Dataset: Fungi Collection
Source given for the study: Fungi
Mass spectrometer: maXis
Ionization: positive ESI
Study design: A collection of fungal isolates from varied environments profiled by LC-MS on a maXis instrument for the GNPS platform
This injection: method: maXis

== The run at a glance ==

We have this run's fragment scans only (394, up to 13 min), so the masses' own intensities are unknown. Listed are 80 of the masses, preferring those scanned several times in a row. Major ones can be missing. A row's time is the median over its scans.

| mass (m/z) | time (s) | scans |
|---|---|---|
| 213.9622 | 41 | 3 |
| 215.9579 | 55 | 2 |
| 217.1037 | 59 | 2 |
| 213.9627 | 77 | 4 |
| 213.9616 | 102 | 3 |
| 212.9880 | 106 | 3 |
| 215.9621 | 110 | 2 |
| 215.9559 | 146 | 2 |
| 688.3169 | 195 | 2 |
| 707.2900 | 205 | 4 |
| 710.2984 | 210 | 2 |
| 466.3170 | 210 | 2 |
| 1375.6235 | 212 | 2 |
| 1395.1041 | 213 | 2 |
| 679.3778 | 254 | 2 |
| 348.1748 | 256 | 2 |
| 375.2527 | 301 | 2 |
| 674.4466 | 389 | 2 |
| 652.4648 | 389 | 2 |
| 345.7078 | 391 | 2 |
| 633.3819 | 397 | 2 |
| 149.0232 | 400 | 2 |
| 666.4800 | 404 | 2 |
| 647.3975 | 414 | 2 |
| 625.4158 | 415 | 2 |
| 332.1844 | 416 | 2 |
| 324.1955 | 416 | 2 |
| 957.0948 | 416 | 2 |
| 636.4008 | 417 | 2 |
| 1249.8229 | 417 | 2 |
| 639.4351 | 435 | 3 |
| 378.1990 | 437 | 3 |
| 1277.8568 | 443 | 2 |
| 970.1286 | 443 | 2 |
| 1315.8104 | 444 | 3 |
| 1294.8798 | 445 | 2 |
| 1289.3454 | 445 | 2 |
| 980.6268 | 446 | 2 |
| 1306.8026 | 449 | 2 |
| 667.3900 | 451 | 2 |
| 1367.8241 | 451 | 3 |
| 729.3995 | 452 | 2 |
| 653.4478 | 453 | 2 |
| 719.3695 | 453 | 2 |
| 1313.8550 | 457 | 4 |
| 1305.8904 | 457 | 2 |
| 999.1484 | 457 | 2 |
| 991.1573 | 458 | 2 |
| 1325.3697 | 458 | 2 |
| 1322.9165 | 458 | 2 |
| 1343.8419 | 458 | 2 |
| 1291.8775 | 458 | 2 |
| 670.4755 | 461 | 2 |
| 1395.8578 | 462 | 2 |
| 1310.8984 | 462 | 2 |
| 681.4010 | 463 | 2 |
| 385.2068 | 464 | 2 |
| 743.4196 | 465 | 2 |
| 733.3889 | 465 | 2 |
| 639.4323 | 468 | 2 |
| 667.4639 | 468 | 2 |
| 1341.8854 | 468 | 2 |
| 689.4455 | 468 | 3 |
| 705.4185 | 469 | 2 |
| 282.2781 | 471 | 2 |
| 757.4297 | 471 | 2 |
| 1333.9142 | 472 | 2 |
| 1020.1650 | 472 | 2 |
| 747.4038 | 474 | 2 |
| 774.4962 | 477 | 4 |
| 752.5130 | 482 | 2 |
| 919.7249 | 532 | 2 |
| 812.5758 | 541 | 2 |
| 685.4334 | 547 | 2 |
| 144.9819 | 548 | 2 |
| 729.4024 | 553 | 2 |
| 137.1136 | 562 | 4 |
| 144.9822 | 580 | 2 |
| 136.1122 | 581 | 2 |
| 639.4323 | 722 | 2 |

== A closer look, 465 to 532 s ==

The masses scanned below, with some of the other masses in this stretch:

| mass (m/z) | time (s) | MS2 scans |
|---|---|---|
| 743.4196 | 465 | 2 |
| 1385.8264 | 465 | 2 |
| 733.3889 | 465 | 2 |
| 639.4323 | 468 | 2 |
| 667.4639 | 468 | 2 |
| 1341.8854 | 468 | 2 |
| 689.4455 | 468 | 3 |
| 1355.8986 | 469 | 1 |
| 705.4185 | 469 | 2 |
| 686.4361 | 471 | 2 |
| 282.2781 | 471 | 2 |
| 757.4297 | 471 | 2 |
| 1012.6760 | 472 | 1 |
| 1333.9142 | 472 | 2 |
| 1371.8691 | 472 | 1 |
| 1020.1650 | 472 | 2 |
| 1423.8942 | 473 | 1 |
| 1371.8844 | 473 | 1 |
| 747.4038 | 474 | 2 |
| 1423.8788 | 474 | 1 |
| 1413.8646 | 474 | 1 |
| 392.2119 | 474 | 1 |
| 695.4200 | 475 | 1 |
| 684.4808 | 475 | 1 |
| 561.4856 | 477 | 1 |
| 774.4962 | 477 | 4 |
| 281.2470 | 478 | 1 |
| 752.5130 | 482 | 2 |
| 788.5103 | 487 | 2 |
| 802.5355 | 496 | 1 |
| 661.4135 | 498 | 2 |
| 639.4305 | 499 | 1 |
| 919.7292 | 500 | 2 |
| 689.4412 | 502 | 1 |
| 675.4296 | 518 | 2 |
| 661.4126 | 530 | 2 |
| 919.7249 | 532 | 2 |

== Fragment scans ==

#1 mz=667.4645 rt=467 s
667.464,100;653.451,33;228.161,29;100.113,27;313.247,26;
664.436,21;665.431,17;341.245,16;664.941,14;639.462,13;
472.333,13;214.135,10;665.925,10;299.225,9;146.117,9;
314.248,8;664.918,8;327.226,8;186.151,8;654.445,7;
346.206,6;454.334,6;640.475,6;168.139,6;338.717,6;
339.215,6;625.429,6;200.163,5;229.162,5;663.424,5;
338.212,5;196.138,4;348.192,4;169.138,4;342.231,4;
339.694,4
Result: [M+H]+ of C35H62N4O8; probably Sporidesmolide V, CCC(C)C1N=C(O)C(C(C)C)OC(=O)C(CC(C)C)N(C)C(=O)C(C(C)C)N=C(O)C(CC(C)C)OC(=O)C(CC(C)C)N=C1O or a near isomer.
Annotated peaks: 100.113 C6H14N+ | 146.117 C7H16NO2+ | 168.139 C10H18NO+ | 200.163 C11H22NO2+ | 228.161 C12H22NO3+ | 299.225 C18H27N4+ | 313.247 C17H33N2O3+ | 338.212 C22H28NO2+ | 454.334 C22H48NO8+ | 653.451 C34H61N4O8+ (loss of CH2) | 667.464 C35H63N4O8+ precursor

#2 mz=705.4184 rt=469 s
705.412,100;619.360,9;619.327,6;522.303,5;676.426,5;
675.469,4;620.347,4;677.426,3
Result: Appears at about the same time as scan 1, and together they fit one molecule, C35H62N4O8, as [M+H]+ there and [M+K]+ here. [M+K]+ of C35H62N4O8; a weak lead is Sporidesmolide V, CCC(C)C1N=C(O)C(C(C)C)OC(=O)C(CC(C)C)N(C)C(=O)C(C(C)C)N=C(O)C(CC(C)C)OC(=O)C(CC(C)C)N=C1O or something close to it. This ion alone may not settle the call.
Annotated peaks: 522.303 C28H44NO8+ (loss of C7H18KN3) | 620.347 C34H51KN3O5+ | 677.426 C34H62KN4O7+ (loss of CO) | 705.412 C35H62KN4O8+ precursor

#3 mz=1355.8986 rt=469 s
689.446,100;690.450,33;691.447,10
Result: Comes out with scan 1, and together they fit one molecule, C35H62N4O8, as [M+H]+ there and [2M+Na]+ here. That would make the ion C70H124N8NaO16+.

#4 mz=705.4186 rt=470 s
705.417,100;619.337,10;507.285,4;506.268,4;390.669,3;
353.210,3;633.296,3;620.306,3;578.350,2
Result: Elutes with scan 1, and the two masses fit one molecule, C35H62N4O8, as [M+H]+ there and [M+K]+ here. [M+K]+ of C35H62N4O8; a weak lead is Sporidesmolide V, CCC(C)C1N=C(O)C(C(C)C)OC(=O)C(CC(C)C)N(C)C(=O)C(C(C)C)N=C(O)C(CC(C)C)OC(=O)C(CC(C)C)N=C1O or something close to it. This ion alone may not settle the call.
Annotated peaks: 619.337 C31H52KN2O8+ (loss of C4H10N2) | 705.417 C35H62KN4O8+ precursor

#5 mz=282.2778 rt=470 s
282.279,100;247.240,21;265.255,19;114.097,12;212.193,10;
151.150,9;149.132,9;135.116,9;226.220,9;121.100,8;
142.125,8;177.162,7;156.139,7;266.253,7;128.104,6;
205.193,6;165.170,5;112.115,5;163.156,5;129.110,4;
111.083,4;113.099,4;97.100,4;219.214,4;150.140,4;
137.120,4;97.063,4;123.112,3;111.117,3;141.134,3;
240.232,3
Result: Likely formula C18H35NO ([M+H]+, ion C18H36NO+).

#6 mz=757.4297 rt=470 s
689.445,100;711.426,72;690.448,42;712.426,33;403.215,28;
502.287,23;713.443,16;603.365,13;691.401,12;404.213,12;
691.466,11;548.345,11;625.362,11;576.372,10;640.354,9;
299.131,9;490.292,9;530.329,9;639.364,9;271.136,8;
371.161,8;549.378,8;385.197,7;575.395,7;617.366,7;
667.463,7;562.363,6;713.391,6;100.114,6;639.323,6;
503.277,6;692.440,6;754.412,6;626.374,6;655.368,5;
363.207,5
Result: Mass differences fit CO2 to 713.443, CH2O2 to 711.426. By mass alone: 100.114 C6H14N+. No formula scored well. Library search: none.

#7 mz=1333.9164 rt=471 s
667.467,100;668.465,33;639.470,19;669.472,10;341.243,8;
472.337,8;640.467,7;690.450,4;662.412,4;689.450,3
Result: Comes out with scan 1, and the two masses fit one molecule, C35H62N4O8, as [M+H]+ there and [2M+H]+ here. So this ion is probably C70H125N8O16+.

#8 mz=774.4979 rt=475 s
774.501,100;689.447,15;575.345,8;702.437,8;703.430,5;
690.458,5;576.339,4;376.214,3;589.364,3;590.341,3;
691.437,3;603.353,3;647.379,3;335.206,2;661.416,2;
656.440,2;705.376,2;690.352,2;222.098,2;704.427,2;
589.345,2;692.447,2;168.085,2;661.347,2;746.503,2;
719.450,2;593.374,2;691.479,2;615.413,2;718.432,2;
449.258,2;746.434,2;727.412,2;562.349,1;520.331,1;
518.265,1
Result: Mass differences fit CO to 746.503, C4H8 to 718.432. No formula scored well. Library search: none.

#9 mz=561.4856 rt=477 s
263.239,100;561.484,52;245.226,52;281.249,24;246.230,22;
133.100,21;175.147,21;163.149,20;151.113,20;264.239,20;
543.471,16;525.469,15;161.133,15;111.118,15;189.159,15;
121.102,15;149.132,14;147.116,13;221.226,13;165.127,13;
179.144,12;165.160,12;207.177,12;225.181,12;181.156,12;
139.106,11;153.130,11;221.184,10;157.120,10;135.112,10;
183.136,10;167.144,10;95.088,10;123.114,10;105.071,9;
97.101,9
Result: Ion formula C36H65O4+; adduct and structure open. Class: Fatty Acyls.
Annotated peaks: 97.101 C7H13+ | 105.071 C8H9+ | 111.118 C8H15+ | 121.102 C9H13+ | 133.100 C10H13+ | 147.116 C11H15+ | 149.132 C11H17+ | 161.133 C12H17+ | 163.149 C12H19+ | 165.127 C11H17O+ | 167.144 C11H19O+ | 175.147 C13H19+ | 179.144 C12H19O+ | 183.136 C11H19O2+ | 221.226 C16H29+ | 245.226 C18H29+ | 263.239 C18H31O+ | 281.249 C18H33O2+ | 525.469 C36H61O2+ (loss of 2 H2O) | 543.471 C36H63O3+ (loss of H2O) | 561.484 C36H65O4+ precursor

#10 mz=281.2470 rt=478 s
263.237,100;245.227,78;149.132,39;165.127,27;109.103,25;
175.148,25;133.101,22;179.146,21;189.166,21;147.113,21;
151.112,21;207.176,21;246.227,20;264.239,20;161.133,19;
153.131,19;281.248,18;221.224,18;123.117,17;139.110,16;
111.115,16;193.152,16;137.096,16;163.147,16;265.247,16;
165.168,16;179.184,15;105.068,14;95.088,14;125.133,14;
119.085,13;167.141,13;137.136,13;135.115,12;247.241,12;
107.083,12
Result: Ion formula C18H33O2+; adduct and structure open.
Annotated peaks: 109.103 C8H13+ (loss of C10H20O2) | 111.115 C8H15+ (loss of C10H18O2) | 119.085 C9H11+ | 123.117 C9H15+ (loss of C9H18O2) | 125.133 C9H17+ (loss of C9H16O2) | 133.101 C10H13+ | 135.115 C10H15+ (loss of C8H18O2) | 137.096 C9H13O+ (loss of C9H20O) | 139.110 C9H15O+ (loss of C9H18O) | 149.132 C11H17+ (loss of C7H16O2) | 151.112 C10H15O+ (loss of C8H18O) | 163.147 C12H19+ (loss of C6H14O2) | 165.127 C11H17O+ (loss of C7H16O) | 207.176 C14H23O+ (loss of C4H10O) | 221.224 C16H29+ (loss of C2H4O2) | 245.227 C18H29+ (loss of 2 H2O) | 263.237 C18H31O+ (loss of H2O) | 281.248 C18H33O2+ precursor

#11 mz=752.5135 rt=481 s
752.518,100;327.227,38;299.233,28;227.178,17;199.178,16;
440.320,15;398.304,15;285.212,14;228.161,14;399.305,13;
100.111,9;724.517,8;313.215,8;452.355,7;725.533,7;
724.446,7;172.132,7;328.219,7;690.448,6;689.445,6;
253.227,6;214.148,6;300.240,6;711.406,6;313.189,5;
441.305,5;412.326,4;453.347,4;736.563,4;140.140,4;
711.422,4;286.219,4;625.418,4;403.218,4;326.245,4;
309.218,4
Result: Mass differences fit CO to 724.517. By mass alone: 100.111 C6H14N+. No formula scored well. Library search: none.

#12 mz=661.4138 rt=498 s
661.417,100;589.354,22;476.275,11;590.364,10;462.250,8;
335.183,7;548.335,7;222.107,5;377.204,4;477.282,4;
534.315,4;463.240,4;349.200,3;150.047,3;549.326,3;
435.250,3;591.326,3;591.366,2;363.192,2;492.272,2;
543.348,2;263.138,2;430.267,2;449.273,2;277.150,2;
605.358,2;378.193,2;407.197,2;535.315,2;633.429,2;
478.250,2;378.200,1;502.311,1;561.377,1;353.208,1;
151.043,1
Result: Likely formula C33H58N4O8 ([M+Na]+, ion C33H58N4NaO8+). Class: Peptidomimetics.
Chance of each structure for C33H58N4O8 [M+Na]+: CC(C)CC1NC(=O)C(C(C)C)NC(=O)CC(C)COC(=O)C(CC(C)C)N(C)C(=O)C(C(C)C)NC(=O)C(C(C)C)OC1=O: 7% | Sporidesmolide-I, CC(C)CC1N=C(O)C(C(C)C)N=C(O)C(C(C)C)OC(=O)C(CC(C)C)N(C)C(=O)C(C(C)C)N=C(O)C(C(C)C)OC1=O: 5% | something else: 88%
Annotated peaks: 222.107 C7H16N3O5+ | 378.193 C20H28NO6+ | 661.417 C33H58N4NaO8+ precursor

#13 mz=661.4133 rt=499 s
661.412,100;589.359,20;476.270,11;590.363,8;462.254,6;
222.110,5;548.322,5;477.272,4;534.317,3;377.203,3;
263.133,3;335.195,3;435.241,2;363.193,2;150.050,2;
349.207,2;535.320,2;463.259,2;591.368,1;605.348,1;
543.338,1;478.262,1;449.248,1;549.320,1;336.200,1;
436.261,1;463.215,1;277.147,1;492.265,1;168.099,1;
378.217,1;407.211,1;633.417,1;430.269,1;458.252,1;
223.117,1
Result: Likely formula C33H58N4O8 ([M+Na]+, ion C33H58N4NaO8+).
Chance of each structure for C33H58N4O8 [M+Na]+: CC(C)CC1NC(=O)C(C(C)C)NC(=O)CC(C)COC(=O)C(CC(C)C)N(C)C(=O)C(C(C)C)NC(=O)C(C(C)C)OC1=O: 7% | Sporidesmolide-I, CC(C)CC1N=C(O)C(C(C)C)N=C(O)C(C(C)C)OC(=O)C(CC(C)C)N(C)C(=O)C(C(C)C)N=C(O)C(C(C)C)OC1=O: 5% | something else: 88%
Annotated peaks: 150.050 C3H8N3O4+ | 462.254 C22H37N3NaO6+ (loss of C11H21NO2) | 463.215 C20H32N4NaO7+ (loss of C13H26O) | 605.348 C29H50N4NaO8+ (loss of C4H8) | 633.417 C32H58N4NaO7+ (loss of CO) | 661.412 C33H58N4NaO8+ precursor

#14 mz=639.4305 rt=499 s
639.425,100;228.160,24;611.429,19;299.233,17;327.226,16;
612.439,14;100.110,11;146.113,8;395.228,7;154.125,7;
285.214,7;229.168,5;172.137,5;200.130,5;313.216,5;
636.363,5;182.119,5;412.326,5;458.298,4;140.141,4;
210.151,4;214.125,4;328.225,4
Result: Likely formula C33H58N4O8 ([M+H]+, ion C33H59N4O8+).
Chance of each structure for C33H58N4O8 [M+H]+: Sporidesmolide-I, CC(C)CC1N=C(O)C(C(C)C)N=C(O)C(C(C)C)OC(=O)C(CC(C)C)N(C)C(=O)C(C(C)C)N=C(O)C(C(C)C)OC1=O: 23% | CC(C)CC1NC(=O)C(C(C)C)NC(=O)CC(C)COC(=O)C(CC(C)C)N(C)C(=O)C(C(C)C)NC(=O)C(C(C)C)OC1=O: 22% | something else: 55%
Annotated peaks: 228.160 C12H22NO3+ | 229.168 C15H21N2+ | 285.214 C15H29N2O3+ | 299.233 C16H31N2O3+ | 313.216 C21H29O2+ | 395.228 C19H31N4O5+ | 639.425 C33H59N4O8+ precursor

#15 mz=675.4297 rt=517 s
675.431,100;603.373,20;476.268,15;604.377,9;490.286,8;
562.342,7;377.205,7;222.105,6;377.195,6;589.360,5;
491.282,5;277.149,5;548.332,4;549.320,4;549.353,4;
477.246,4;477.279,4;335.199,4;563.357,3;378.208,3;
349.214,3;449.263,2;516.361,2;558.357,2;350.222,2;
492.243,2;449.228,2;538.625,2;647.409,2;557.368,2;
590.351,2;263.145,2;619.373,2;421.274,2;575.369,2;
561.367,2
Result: No formula scored well. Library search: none.

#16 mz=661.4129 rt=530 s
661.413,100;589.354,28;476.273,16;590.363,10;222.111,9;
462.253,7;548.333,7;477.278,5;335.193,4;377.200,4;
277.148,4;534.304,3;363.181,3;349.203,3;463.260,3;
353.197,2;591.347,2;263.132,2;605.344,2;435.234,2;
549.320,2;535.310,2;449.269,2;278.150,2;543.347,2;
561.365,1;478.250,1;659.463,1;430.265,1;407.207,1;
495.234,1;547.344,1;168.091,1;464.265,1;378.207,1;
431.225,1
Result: Likely formula C33H58N4O8 ([M+Na]+, ion C33H58N4NaO8+).
Chance of each structure for C33H58N4O8 [M+Na]+: CC(C)CC1NC(=O)C(C(C)C)NC(=O)CC(C)COC(=O)C(CC(C)C)N(C)C(=O)C(C(C)C)NC(=O)C(C(C)C)OC1=O: 7% | Sporidesmolide-I, CC(C)CC1N=C(O)C(C(C)C)N=C(O)C(C(C)C)OC(=O)C(CC(C)C)N(C)C(=O)C(C(C)C)N=C(O)C(C(C)C)OC1=O: 5% | something else: 88%
Annotated peaks: 463.260 C23H35N4O6+ | 661.413 C33H58N4NaO8+ precursor

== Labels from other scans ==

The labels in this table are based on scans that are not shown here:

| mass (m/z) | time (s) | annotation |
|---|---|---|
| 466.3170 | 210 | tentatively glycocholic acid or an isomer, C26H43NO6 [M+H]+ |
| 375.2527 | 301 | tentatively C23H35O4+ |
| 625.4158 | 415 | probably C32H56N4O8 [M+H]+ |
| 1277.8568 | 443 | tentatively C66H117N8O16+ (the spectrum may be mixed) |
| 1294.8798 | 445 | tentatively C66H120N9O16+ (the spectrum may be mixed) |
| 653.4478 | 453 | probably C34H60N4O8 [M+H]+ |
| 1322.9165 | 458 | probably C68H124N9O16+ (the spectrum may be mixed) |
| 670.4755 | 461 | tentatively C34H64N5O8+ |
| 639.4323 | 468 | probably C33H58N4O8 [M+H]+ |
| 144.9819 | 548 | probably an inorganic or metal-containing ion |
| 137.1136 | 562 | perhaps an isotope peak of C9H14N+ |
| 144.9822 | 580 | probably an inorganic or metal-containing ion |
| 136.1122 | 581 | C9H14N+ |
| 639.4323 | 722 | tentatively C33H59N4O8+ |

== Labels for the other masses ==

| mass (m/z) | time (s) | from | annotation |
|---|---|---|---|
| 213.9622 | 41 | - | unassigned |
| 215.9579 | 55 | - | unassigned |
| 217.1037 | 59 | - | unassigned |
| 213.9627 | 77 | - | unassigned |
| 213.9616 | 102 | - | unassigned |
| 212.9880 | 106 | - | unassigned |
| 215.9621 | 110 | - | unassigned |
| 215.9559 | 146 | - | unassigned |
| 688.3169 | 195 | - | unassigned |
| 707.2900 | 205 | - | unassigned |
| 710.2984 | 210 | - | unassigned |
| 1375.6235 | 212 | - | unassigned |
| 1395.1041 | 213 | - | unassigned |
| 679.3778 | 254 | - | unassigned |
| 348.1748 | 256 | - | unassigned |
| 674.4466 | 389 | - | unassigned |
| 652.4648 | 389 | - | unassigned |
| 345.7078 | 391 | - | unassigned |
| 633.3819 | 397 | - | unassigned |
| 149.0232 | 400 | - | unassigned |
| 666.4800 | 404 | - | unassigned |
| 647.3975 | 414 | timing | probably [M+Na]+ of the molecule that gives 625.4158 (C32H56N4O8) |
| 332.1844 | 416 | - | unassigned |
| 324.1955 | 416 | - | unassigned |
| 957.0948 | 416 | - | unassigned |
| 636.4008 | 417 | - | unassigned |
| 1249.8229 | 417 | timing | probably [2M+H]+ of the molecule that gives 625.4158 (C32H56N4O8) |
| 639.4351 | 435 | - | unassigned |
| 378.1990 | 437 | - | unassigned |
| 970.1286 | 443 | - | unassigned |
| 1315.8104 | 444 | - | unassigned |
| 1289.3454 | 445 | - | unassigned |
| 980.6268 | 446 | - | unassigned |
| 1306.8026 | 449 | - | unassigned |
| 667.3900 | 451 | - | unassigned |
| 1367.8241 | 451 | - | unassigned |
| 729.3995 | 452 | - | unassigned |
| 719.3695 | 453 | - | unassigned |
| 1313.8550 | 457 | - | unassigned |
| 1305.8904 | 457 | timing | probably [2M+H]+ of the molecule that gives 653.4478 (C34H60N4O8) |
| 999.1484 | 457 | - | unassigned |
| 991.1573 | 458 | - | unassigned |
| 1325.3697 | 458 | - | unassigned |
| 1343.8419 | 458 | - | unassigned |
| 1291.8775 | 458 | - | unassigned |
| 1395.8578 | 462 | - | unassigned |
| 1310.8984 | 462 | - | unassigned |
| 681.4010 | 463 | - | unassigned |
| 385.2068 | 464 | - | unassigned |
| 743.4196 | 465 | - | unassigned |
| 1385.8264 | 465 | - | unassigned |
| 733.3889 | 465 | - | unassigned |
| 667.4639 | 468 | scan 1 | likely Sporidesmolide V or an isomer, C35H62N4O8 [M+H]+ |
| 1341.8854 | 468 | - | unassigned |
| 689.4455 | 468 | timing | probably [M+Na]+ of the molecule that gives 667.4639 (likely Sporidesmolide V or an isomer) |
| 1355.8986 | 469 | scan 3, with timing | probably [2M+Na]+ of the molecule that gives 667.4639 (likely Sporidesmolide V or an isomer) |
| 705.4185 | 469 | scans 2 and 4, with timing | probably [M+K]+ of the molecule that gives 667.4639 (likely Sporidesmolide V or an isomer) |
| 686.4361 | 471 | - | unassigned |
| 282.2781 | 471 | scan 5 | probably C18H35NO [M+H]+ |
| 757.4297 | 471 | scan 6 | unassigned |
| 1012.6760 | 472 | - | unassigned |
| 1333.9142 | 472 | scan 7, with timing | probably [2M+H]+ of the molecule that gives 667.4639 (likely Sporidesmolide V or an isomer) |
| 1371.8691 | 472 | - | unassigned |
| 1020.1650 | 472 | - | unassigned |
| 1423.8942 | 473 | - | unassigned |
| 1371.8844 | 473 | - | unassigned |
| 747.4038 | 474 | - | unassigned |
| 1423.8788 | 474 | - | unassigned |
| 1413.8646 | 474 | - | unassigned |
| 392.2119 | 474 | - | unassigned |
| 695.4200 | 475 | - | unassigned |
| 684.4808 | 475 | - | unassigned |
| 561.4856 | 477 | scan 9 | C36H65O4+ |
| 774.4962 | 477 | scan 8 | unassigned |
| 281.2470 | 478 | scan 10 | C18H33O2+ |
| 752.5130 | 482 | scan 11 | unassigned |
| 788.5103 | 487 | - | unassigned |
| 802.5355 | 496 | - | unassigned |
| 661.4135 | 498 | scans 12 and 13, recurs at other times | probably C33H58N4O8 [M+Na]+ (perhaps background, or a peak's tail) |
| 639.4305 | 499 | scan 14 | probably C33H58N4O8 [M+H]+ |
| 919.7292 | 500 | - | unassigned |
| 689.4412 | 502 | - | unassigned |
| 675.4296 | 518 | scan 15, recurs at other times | unassigned (perhaps background, or a peak's tail) |
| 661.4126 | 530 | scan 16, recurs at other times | probably C33H58N4O8 [M+Na]+ (perhaps background, or a peak's tail) |
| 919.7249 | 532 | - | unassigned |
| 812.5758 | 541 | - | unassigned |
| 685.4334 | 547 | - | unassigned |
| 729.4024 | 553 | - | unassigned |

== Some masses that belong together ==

- At 415 s, 3 masses probably come from one molecule, C32H56N4O8: 625.4158 [M+H]+, 647.3975 [M+Na]+ and 1249.8229 [2M+H]+.
- At 453 s, 2 masses probably come from one molecule, C34H60N4O8: 653.4478 [M+H]+ and 1305.8904 [2M+H]+.
- At 468 s, 5 masses probably come from one molecule, likely Sporidesmolide V or an isomer (C35H62N4O8): 667.4639 [M+H]+, 689.4455 [M+Na]+, 705.4185 [M+K]+, 1333.9142 [2M+H]+ and 1355.8986 [2M+Na]+.